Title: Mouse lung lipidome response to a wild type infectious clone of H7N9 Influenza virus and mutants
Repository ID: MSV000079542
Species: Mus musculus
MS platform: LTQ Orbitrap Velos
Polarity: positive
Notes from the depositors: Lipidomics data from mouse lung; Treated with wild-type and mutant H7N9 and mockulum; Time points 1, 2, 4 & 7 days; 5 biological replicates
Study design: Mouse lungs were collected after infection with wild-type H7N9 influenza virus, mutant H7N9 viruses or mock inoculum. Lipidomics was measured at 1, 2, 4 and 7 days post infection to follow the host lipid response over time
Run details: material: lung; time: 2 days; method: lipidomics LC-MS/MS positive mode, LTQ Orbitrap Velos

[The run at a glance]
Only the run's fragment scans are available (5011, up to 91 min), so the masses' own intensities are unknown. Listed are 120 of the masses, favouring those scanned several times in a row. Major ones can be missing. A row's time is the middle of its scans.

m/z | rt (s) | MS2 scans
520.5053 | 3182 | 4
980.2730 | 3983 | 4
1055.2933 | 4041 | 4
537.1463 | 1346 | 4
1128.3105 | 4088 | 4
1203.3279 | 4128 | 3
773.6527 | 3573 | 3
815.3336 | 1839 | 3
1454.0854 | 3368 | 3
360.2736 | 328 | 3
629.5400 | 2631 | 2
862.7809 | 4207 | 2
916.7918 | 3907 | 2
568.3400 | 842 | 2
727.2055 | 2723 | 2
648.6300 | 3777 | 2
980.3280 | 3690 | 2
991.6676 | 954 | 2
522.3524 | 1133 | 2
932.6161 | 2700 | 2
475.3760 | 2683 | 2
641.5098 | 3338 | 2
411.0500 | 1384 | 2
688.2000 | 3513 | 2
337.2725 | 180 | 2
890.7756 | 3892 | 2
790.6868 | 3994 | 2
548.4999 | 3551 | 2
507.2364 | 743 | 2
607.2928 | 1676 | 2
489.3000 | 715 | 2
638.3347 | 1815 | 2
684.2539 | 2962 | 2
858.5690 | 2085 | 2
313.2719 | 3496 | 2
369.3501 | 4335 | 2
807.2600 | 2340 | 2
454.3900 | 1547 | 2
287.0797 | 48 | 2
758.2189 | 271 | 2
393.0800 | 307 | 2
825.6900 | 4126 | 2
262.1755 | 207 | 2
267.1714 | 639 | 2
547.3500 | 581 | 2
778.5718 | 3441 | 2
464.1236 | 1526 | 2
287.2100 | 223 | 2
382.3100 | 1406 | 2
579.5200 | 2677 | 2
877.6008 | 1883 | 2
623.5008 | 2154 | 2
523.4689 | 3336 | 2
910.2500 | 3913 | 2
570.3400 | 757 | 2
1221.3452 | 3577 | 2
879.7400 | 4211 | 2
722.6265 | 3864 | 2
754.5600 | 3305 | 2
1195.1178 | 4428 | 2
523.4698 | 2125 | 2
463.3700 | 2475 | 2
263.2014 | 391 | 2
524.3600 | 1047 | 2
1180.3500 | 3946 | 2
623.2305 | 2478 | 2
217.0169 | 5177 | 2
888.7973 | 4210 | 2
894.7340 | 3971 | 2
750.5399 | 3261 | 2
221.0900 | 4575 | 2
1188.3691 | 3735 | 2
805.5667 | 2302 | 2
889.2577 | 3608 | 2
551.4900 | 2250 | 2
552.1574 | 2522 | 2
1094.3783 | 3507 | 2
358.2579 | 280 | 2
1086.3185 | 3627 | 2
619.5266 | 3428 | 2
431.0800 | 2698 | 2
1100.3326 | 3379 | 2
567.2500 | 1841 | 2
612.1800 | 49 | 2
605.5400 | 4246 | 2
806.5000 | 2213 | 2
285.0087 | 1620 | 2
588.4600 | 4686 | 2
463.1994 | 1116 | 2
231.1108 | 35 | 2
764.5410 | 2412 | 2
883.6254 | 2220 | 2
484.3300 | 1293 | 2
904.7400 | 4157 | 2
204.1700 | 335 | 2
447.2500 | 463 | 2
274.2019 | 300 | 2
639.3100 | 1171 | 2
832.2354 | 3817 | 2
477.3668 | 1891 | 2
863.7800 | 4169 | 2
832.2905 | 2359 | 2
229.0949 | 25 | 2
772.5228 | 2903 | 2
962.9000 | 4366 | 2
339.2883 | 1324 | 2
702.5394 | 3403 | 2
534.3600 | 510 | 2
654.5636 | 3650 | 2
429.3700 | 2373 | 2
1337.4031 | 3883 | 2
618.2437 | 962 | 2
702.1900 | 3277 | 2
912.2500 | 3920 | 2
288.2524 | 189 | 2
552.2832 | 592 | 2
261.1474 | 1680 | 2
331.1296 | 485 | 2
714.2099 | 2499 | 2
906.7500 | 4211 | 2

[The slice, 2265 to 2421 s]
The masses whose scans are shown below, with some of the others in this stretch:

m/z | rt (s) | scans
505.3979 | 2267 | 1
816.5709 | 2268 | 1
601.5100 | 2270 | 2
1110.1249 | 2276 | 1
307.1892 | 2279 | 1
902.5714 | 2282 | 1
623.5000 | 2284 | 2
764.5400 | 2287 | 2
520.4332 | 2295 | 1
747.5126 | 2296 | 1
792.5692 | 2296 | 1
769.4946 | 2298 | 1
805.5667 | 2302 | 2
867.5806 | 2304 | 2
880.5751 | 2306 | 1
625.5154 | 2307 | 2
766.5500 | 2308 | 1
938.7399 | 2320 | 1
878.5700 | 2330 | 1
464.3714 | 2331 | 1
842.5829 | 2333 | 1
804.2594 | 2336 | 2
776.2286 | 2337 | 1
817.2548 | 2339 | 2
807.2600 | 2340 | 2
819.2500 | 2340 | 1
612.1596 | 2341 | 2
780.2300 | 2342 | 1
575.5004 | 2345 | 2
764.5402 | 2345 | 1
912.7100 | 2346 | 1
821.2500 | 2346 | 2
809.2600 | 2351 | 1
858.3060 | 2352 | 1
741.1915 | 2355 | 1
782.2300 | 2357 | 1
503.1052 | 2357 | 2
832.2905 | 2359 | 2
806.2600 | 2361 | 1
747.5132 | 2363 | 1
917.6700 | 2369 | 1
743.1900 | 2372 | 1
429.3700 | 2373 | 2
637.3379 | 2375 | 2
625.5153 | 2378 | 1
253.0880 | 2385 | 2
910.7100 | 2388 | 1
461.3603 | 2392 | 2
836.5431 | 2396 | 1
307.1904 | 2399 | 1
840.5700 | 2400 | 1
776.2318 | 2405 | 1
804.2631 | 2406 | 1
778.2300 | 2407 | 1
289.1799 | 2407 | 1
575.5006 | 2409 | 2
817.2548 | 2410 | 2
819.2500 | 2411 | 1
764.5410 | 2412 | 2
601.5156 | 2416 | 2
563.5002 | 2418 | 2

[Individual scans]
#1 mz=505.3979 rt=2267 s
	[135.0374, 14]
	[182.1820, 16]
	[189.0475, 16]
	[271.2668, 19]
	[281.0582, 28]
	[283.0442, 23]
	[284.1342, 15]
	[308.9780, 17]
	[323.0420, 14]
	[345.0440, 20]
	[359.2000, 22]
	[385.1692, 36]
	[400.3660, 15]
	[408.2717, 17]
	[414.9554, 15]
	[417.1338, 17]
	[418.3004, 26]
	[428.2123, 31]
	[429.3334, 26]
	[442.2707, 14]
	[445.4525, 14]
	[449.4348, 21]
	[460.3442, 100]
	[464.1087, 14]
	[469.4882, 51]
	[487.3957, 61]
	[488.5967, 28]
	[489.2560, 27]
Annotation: Ion formula probably C30H53N2O4+. A better scan would help confirm this. Some main peaks are unassigned, so the spectrum may be mixed.

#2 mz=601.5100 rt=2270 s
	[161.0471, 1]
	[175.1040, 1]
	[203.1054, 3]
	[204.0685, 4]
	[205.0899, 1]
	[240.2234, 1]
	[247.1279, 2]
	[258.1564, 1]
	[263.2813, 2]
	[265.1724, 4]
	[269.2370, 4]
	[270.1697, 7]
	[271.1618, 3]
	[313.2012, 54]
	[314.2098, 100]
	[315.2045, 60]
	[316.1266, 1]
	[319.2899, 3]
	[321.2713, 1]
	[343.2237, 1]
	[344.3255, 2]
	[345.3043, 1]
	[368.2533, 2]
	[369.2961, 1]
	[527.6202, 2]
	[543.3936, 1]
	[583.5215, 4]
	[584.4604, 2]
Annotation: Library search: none. Ranked ion formulas (unconfirmed): C34H69N2O6+, score 0.09.

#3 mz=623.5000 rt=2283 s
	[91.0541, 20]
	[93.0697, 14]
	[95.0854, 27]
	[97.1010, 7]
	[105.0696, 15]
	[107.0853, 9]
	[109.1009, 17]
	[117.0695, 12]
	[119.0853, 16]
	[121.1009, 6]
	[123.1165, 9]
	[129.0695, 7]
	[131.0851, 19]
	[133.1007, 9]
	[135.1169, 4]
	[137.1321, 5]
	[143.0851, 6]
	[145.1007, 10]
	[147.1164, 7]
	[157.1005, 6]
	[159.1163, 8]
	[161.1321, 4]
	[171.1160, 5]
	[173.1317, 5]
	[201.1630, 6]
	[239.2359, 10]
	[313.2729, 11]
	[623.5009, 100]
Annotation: C41H67O4+; most likely C41H68O5 as [M+H-H2O]+. No structure assigned.
Peak formulas, by exact mass:
m/z 91.0541 C7H7+
m/z 93.0697 C7H9+
m/z 95.0854 C7H11+
m/z 97.1010 C7H13+
m/z 105.0696 C8H9+
m/z 107.0853 C8H11+
m/z 109.1009 C8H13+
m/z 117.0695 C9H9+
m/z 119.0853 C9H11+
m/z 121.1009 C9H13+
m/z 123.1165 C9H15+
m/z 129.0695 C10H9+
m/z 131.0851 C10H11+
m/z 133.1007 C10H13+
m/z 135.1169 C10H15+
m/z 137.1321 C10H17+
m/z 143.0851 C11H11+
m/z 145.1007 C11H13+
m/z 147.1164 C11H15+
m/z 157.1005 C12H13+
m/z 159.1163 C12H15+
m/z 161.1321 C12H17+
m/z 171.1160 C13H15+
m/z 173.1317 C13H17+
m/z 201.1630 C15H21+
m/z 239.2359 C16H31O+
m/z 313.2729 C19H37O3+
m/z 623.5009 C41H67O4+ (precursor)

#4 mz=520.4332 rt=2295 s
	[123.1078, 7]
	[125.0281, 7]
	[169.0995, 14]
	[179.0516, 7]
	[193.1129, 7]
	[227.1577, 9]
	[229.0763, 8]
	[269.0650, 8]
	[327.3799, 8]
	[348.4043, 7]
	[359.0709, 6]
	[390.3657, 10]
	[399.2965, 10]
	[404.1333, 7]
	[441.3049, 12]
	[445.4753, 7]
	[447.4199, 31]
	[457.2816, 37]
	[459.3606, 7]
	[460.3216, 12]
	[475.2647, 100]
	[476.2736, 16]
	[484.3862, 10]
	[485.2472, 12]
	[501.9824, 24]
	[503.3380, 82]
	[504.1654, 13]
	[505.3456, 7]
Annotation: Ion formula probably C32H58NO4+. A better scan would help confirm this. Some main peaks are unassigned, so the spectrum may be mixed.

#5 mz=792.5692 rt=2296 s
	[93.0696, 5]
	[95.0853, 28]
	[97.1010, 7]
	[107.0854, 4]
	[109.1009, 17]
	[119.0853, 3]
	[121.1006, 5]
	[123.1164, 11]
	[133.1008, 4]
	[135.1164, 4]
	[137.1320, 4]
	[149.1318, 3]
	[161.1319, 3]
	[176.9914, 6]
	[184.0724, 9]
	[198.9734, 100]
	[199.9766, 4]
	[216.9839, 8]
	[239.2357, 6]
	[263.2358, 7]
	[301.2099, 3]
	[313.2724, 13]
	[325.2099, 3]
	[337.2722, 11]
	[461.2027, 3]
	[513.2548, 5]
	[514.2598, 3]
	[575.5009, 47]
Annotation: Ion formula probably C42H83NO10P+.
Peak formulas, by exact mass:
m/z 93.0696 C7H9+
m/z 95.0853 C7H11+
m/z 97.1010 C7H13+
m/z 109.1009 C8H13+
m/z 121.1006 C9H13+
m/z 123.1164 C9H15+
m/z 135.1164 C10H15+
m/z 137.1320 C10H17+
m/z 184.0724 C5H15NO4P+
m/z 239.2357 C16H31O+
m/z 263.2358 C18H31O+
m/z 313.2724 C19H37O3+
m/z 337.2722 C21H37O3+
m/z 575.5009 C37H67O4+

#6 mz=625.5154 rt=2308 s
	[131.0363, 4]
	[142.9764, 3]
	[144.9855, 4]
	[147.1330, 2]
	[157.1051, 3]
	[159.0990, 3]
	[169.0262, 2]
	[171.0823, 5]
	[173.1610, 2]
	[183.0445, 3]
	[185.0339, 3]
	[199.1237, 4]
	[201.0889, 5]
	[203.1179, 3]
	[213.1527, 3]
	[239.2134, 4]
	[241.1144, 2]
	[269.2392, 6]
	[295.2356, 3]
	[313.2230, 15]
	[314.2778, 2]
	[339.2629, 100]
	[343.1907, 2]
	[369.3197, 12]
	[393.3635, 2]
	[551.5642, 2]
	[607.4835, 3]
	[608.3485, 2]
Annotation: The ion is C41H69O4+. A better scan would help confirm this. Some main peaks are unassigned, so the spectrum may be mixed.

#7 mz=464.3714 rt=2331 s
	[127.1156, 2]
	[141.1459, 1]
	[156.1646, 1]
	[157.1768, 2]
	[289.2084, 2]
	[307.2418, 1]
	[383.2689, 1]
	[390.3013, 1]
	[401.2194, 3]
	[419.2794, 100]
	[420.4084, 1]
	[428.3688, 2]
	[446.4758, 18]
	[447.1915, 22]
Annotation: Ion formula probably C28H50NO4+. A better scan would help confirm this. Some main peaks are unassigned, so the spectrum may be mixed.

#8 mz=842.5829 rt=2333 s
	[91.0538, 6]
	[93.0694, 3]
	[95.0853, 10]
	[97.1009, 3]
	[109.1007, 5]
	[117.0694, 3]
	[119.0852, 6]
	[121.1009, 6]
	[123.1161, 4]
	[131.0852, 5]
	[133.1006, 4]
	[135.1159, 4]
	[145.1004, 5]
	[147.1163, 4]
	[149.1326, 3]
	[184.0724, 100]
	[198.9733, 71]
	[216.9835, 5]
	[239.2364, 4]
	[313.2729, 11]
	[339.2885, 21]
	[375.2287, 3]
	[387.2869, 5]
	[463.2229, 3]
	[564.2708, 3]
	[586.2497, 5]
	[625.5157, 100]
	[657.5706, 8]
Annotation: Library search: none. Formula: undetermined. Small ions: 145.1004 C11H13+, 121.1009 C9H13+, 119.0852 C9H11+, 95.0853 C7H11+, 91.0538 C7H7+.

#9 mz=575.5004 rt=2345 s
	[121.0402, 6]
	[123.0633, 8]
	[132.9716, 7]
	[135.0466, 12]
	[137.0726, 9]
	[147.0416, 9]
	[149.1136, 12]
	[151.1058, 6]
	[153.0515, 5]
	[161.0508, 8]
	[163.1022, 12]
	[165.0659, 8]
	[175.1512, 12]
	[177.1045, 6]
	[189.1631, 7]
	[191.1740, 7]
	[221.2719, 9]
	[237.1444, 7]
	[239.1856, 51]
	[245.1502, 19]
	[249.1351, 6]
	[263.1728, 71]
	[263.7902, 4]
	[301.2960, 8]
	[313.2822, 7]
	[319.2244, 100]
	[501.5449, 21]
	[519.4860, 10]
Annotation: Ion formula probably C37H67O4+. A better scan would help confirm this.

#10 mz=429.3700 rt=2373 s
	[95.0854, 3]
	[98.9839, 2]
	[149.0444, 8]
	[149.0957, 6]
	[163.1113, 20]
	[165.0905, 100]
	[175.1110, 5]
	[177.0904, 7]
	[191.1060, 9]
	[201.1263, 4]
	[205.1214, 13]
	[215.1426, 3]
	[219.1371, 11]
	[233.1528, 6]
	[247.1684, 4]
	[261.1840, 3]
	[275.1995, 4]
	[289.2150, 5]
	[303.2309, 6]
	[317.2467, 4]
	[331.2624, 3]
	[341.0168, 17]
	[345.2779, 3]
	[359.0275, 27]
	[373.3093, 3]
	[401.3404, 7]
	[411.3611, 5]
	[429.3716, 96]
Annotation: The ion is C29H49O2+. Likely class: Prenol lipids.
Peak formulas, by exact mass:
m/z 149.0957 C10H13O+
m/z 163.1113 C11H15O+
m/z 165.0905 C10H13O2+
m/z 175.1110 C12H15O+
m/z 177.0904 C11H13O2+
m/z 191.1060 C12H15O2+
m/z 205.1214 C13H17O2+
m/z 219.1371 C14H19O2+
m/z 233.1528 C15H21O2+
m/z 289.2150 C19H29O2+
m/z 303.2309 C20H31O2+
m/z 401.3404 C27H45O2+ (C2H4 lost)
m/z 411.3611 C29H47O+ (H2O lost)
m/z 429.3716 C29H49O2+ (precursor)
Structure candidates, most likely first:
Cc1c(C)c2c(c(C)c1O)C=CC(C)(CCCC(C)CCCC(C)CCCC(C)C)O2 as [M+H]+ 12%
Tocopherylquinone, CC1=C(C)C(=O)C(CCC(C)(O)CCCC(C)CCCC(C)CCCC(C)C)=C(C)C1=O as [M+H-H2O]+ 9%
Cc1c(C)c2c(c(C)c1O)CCC(C)(CCCC(C)CCCC(C)CCCC(C)(C)O)O2 as [M+H-H2O]+ 4%
13-hydroxy-alpha-tocopherol, Cc1c(C)c2c(c(C)c1O)CCC(C)(CCCC(C)CCCC(C)CCCC(C)CO)O2 as [M+H-H2O]+ 3%
none of these 72%

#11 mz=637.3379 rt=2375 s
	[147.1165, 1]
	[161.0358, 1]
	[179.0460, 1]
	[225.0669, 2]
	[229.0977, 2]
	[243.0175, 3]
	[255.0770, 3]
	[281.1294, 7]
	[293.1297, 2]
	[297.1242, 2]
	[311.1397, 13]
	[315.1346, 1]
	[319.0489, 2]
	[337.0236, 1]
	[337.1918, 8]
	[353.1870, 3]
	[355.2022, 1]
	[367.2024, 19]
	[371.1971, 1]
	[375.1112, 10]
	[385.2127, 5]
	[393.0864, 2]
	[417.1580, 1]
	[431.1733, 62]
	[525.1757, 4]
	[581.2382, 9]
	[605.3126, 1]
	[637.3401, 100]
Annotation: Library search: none. Ranked ion formulas (unconfirmed): C34H55O7P2+, score 0.24.

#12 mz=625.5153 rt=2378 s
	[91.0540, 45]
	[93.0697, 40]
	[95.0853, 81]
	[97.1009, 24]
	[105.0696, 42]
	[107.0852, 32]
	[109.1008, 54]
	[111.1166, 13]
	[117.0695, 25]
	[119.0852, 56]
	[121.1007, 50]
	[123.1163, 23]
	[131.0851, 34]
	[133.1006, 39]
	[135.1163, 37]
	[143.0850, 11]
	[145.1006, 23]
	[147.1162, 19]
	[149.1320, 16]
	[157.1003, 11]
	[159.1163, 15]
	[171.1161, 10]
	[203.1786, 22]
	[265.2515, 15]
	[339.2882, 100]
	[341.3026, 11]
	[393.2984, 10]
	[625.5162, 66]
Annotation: C41H69O4+; most likely C41H70O5 as [M+H-H2O]+. No structure assigned. Likely class: Glycerolipids.
Peak formulas, by exact mass:
m/z 91.0540 C7H7+
m/z 93.0697 C7H9+
m/z 95.0853 C7H11+
m/z 97.1009 C7H13+
m/z 105.0696 C8H9+
m/z 107.0852 C8H11+
m/z 109.1008 C8H13+
m/z 111.1166 C8H15+
m/z 117.0695 C9H9+
m/z 119.0852 C9H11+
m/z 121.1007 C9H13+
m/z 123.1163 C9H15+
m/z 131.0851 C10H11+
m/z 133.1006 C10H13+
m/z 135.1163 C10H15+
m/z 143.0850 C11H11+
m/z 145.1006 C11H13+
m/z 147.1162 C11H15+
m/z 149.1320 C11H17+
m/z 157.1003 C12H13+
m/z 159.1163 C12H15+
m/z 171.1161 C13H15+
m/z 203.1786 C15H23+
m/z 265.2515 C18H33O+
m/z 339.2882 C21H39O3+
m/z 341.3026 C21H41O3+
m/z 393.2984 C24H41O4+
m/z 625.5162 C41H69O4+ (precursor)

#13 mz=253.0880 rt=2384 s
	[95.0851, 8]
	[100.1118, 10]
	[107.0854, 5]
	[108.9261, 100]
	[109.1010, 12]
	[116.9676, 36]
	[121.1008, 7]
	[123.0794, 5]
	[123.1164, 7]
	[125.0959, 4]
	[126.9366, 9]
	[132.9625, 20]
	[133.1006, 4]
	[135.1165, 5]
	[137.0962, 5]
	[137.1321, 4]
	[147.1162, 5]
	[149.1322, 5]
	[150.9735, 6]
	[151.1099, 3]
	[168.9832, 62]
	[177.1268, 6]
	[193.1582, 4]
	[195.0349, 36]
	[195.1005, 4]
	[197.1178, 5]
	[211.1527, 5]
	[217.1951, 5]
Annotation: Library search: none. Formula: undetermined. Small ions: 137.0962 C9H13O+, 123.1164 C9H15+, 121.1008 C9H13+, 109.1010 C8H13+, 95.0851 C7H11+.

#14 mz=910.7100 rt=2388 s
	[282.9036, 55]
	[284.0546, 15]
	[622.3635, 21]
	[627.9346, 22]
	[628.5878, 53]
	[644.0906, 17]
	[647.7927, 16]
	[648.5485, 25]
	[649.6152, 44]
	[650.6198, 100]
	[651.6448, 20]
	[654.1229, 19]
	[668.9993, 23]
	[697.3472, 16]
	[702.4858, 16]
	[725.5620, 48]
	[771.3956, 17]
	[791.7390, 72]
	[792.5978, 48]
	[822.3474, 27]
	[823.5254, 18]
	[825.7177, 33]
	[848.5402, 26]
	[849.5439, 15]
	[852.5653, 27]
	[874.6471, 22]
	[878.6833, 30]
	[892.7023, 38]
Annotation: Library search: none. Formula: undetermined. Neutral losses: H2O to 892.7023, CH4O to 878.6833.

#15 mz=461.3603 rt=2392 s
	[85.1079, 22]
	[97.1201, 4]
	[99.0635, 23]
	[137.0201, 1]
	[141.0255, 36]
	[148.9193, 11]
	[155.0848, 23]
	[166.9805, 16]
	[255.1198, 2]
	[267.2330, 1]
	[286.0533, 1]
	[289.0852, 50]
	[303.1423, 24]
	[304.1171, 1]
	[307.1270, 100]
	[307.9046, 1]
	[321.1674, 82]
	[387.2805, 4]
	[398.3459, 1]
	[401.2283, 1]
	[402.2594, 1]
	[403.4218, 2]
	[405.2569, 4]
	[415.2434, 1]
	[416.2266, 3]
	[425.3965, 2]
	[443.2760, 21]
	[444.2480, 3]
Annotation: The ion is C29H49O4+. A better scan would help confirm this. Some main peaks are unassigned, so the spectrum may be mixed.

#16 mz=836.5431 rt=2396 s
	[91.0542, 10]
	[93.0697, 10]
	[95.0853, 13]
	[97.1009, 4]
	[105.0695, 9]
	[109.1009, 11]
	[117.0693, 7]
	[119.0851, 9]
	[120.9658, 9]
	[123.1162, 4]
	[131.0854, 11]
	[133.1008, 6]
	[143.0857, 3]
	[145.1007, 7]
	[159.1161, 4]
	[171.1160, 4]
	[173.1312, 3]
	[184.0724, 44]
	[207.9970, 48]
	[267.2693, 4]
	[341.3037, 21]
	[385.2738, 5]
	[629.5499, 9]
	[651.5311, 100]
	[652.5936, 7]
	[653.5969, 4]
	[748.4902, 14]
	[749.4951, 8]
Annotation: Ion formula probably C46H79NO10P+. Likely class: Glycerophospholipids. A better scan would help confirm this.
Peak formulas, by exact mass:
m/z 91.0542 C7H7+
m/z 93.0697 C7H9+
m/z 95.0853 C7H11+
m/z 97.1009 C7H13+
m/z 105.0695 C8H9+
m/z 109.1009 C8H13+
m/z 117.0693 C9H9+
m/z 119.0851 C9H11+
m/z 123.1162 C9H15+
m/z 131.0854 C10H11+
m/z 133.1008 C10H13+
m/z 145.1007 C11H13+
m/z 184.0724 C5H15NO4P+
m/z 341.3037 C21H41O3+
m/z 385.2738 C25H37O3+
m/z 629.5499 C41H73O4+
m/z 748.4902 C42H71NO8P+ (C4H8O2 lost)

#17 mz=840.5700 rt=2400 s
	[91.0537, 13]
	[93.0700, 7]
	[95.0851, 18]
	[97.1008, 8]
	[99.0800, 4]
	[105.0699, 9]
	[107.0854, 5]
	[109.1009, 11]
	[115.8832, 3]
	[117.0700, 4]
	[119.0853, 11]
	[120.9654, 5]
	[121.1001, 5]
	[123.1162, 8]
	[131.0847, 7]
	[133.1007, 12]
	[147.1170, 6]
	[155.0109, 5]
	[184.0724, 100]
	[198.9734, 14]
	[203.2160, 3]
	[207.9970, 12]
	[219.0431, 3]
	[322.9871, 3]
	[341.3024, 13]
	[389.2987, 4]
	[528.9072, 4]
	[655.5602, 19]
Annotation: C46H83NO10P+; most likely C46H82NO10P as [M+H]+. No structure assigned.
Peak formulas, by exact mass:
m/z 91.0537 C7H7+
m/z 93.0700 C7H9+
m/z 95.0851 C7H11+
m/z 97.1008 C7H13+
m/z 105.0699 C8H9+
m/z 107.0854 C8H11+
m/z 109.1009 C8H13+
m/z 117.0700 C9H9+
m/z 119.0853 C9H11+
m/z 121.1001 C9H13+
m/z 123.1162 C9H15+
m/z 131.0847 C10H11+
m/z 133.1007 C10H13+
m/z 147.1170 C11H15+
m/z 155.0109 C3H8O5P+
m/z 184.0724 C5H15NO4P+
m/z 341.3024 C21H41O3+

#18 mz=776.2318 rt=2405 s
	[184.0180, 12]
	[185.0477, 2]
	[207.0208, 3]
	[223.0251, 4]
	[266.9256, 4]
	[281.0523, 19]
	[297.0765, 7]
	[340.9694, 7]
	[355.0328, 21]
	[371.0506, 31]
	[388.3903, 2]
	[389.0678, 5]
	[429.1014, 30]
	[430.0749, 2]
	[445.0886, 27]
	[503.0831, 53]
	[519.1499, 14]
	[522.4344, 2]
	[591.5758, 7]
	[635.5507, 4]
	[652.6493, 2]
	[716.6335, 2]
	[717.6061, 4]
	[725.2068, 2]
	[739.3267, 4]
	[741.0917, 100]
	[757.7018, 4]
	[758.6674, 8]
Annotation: Reads as siloxane background ion. A better scan would help confirm this.

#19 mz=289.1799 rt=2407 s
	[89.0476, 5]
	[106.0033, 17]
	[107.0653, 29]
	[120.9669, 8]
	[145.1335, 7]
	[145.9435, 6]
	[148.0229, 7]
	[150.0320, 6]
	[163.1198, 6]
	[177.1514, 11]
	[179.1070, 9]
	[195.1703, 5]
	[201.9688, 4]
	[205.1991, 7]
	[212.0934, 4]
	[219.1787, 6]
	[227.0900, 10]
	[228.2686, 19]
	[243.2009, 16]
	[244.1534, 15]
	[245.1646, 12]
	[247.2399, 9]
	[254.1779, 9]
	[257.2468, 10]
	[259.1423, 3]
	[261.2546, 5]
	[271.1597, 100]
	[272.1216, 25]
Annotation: Ion formula probably C18H25O3+. A better scan would help confirm this. Some main peaks are unassigned, so the spectrum may be mixed.

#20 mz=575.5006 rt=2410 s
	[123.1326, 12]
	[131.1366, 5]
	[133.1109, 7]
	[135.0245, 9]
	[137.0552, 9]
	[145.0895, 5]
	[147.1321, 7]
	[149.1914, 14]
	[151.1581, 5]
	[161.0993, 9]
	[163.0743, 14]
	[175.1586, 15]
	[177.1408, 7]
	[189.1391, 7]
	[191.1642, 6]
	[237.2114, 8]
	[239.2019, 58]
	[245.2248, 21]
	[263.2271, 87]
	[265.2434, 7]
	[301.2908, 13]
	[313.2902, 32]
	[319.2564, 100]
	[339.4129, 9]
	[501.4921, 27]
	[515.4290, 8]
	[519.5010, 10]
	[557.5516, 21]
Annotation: The ion is C37H67O4+. A better scan would help confirm this.

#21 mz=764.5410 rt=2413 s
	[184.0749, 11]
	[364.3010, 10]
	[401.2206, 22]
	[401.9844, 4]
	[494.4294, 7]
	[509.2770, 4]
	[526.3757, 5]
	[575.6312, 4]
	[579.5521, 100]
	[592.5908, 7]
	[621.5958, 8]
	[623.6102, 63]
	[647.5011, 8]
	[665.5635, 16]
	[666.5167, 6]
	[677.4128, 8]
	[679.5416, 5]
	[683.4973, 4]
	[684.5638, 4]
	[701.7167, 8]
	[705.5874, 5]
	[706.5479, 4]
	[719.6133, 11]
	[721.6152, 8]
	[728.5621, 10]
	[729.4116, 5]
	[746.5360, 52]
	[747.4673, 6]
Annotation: The ion is C40H79NO10P+. A better scan would help confirm this.

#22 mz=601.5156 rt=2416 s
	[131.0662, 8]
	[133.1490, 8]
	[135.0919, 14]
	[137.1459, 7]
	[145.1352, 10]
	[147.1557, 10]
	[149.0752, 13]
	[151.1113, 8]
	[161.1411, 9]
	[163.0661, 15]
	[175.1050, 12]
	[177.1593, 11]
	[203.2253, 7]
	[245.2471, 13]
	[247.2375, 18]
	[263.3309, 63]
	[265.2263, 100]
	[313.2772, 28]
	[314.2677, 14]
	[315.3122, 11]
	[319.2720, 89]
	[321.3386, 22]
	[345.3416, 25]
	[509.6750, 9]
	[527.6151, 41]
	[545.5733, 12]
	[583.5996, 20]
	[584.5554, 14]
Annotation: Ion formula probably C39H69O4+. A better scan would help confirm this. Some main peaks are unassigned, so the spectrum may be mixed.

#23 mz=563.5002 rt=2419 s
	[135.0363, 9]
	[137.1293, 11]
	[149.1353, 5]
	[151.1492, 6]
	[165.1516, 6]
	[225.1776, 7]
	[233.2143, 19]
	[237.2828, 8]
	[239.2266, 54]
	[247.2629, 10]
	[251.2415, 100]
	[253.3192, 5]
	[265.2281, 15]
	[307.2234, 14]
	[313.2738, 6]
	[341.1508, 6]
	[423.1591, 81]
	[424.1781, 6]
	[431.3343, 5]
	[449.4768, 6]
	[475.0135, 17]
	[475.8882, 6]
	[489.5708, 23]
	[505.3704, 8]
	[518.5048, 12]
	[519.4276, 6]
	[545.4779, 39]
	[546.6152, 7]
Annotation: The ion is C36H67O4+. A better scan would help confirm this. Some main peaks are unassigned, so the spectrum may be mixed.

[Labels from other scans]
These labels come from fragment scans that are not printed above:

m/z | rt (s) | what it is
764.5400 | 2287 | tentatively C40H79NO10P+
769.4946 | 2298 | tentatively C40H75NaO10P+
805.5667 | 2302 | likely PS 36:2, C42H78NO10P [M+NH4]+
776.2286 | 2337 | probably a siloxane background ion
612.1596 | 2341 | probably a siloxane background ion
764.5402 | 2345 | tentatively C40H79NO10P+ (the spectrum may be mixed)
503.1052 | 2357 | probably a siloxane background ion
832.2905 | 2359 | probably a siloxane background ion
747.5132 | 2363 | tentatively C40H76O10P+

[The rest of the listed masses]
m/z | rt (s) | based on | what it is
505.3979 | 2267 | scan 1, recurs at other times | tentatively C30H53N2O4+ (the spectrum may be mixed) (perhaps background, or a peak's tail)
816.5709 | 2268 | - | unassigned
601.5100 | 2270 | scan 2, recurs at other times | unassigned (perhaps background, or a peak's tail)
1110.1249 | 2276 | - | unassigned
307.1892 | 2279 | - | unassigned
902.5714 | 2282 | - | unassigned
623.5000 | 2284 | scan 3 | probably C41H68O5 [M+H-H2O]+
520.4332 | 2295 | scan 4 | tentatively C32H58NO4+ (the spectrum may be mixed)
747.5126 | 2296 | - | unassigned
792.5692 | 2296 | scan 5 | tentatively C42H83NO10P+
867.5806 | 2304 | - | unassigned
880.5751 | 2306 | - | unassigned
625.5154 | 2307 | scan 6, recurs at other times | probably C41H69O4+ (the spectrum may be mixed) (perhaps background, or a peak's tail)
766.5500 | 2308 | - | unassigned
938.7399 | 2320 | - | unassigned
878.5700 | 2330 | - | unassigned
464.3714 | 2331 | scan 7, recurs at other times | tentatively C28H50NO4+ (the spectrum may be mixed) (perhaps background, or a peak's tail)
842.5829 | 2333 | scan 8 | unassigned
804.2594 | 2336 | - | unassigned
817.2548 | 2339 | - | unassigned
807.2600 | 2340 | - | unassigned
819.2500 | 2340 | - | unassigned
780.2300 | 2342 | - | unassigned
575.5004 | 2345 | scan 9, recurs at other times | tentatively C37H67O4+ (perhaps background, or a peak's tail)
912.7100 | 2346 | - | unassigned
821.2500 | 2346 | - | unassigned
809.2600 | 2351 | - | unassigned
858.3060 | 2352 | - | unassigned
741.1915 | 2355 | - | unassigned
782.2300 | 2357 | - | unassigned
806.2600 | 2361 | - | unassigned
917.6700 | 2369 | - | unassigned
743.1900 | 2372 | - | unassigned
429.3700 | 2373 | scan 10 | C29H49O2+
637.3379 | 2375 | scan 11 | unassigned
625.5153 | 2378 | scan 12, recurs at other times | probably C41H70O5 [M+H-H2O]+ (perhaps background, or a peak's tail)
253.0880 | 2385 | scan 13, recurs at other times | unassigned (perhaps background, or a peak's tail)
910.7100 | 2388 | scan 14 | unassigned
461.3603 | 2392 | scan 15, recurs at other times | probably C29H49O4+ (the spectrum may be mixed) (perhaps background, or a peak's tail)
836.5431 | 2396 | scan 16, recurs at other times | tentatively C46H79NO10P+ (perhaps background, or a peak's tail)
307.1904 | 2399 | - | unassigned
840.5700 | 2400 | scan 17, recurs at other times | probably C46H82NO10P [M+H]+ (perhaps background, or a peak's tail)
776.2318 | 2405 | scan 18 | probably a siloxane background ion
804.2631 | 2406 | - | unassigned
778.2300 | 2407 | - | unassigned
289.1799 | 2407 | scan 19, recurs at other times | tentatively C18H25O3+ (the spectrum may be mixed) (perhaps background, or a peak's tail)
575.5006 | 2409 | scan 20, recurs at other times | probably C37H67O4+ (perhaps background, or a peak's tail)
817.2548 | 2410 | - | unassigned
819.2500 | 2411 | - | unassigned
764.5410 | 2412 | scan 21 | probably C40H79NO10P+
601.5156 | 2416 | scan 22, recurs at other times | tentatively C39H69O4+ (the spectrum may be mixed) (perhaps background, or a peak's tail)
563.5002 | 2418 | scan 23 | probably C36H67O4+ (the spectrum may be mixed)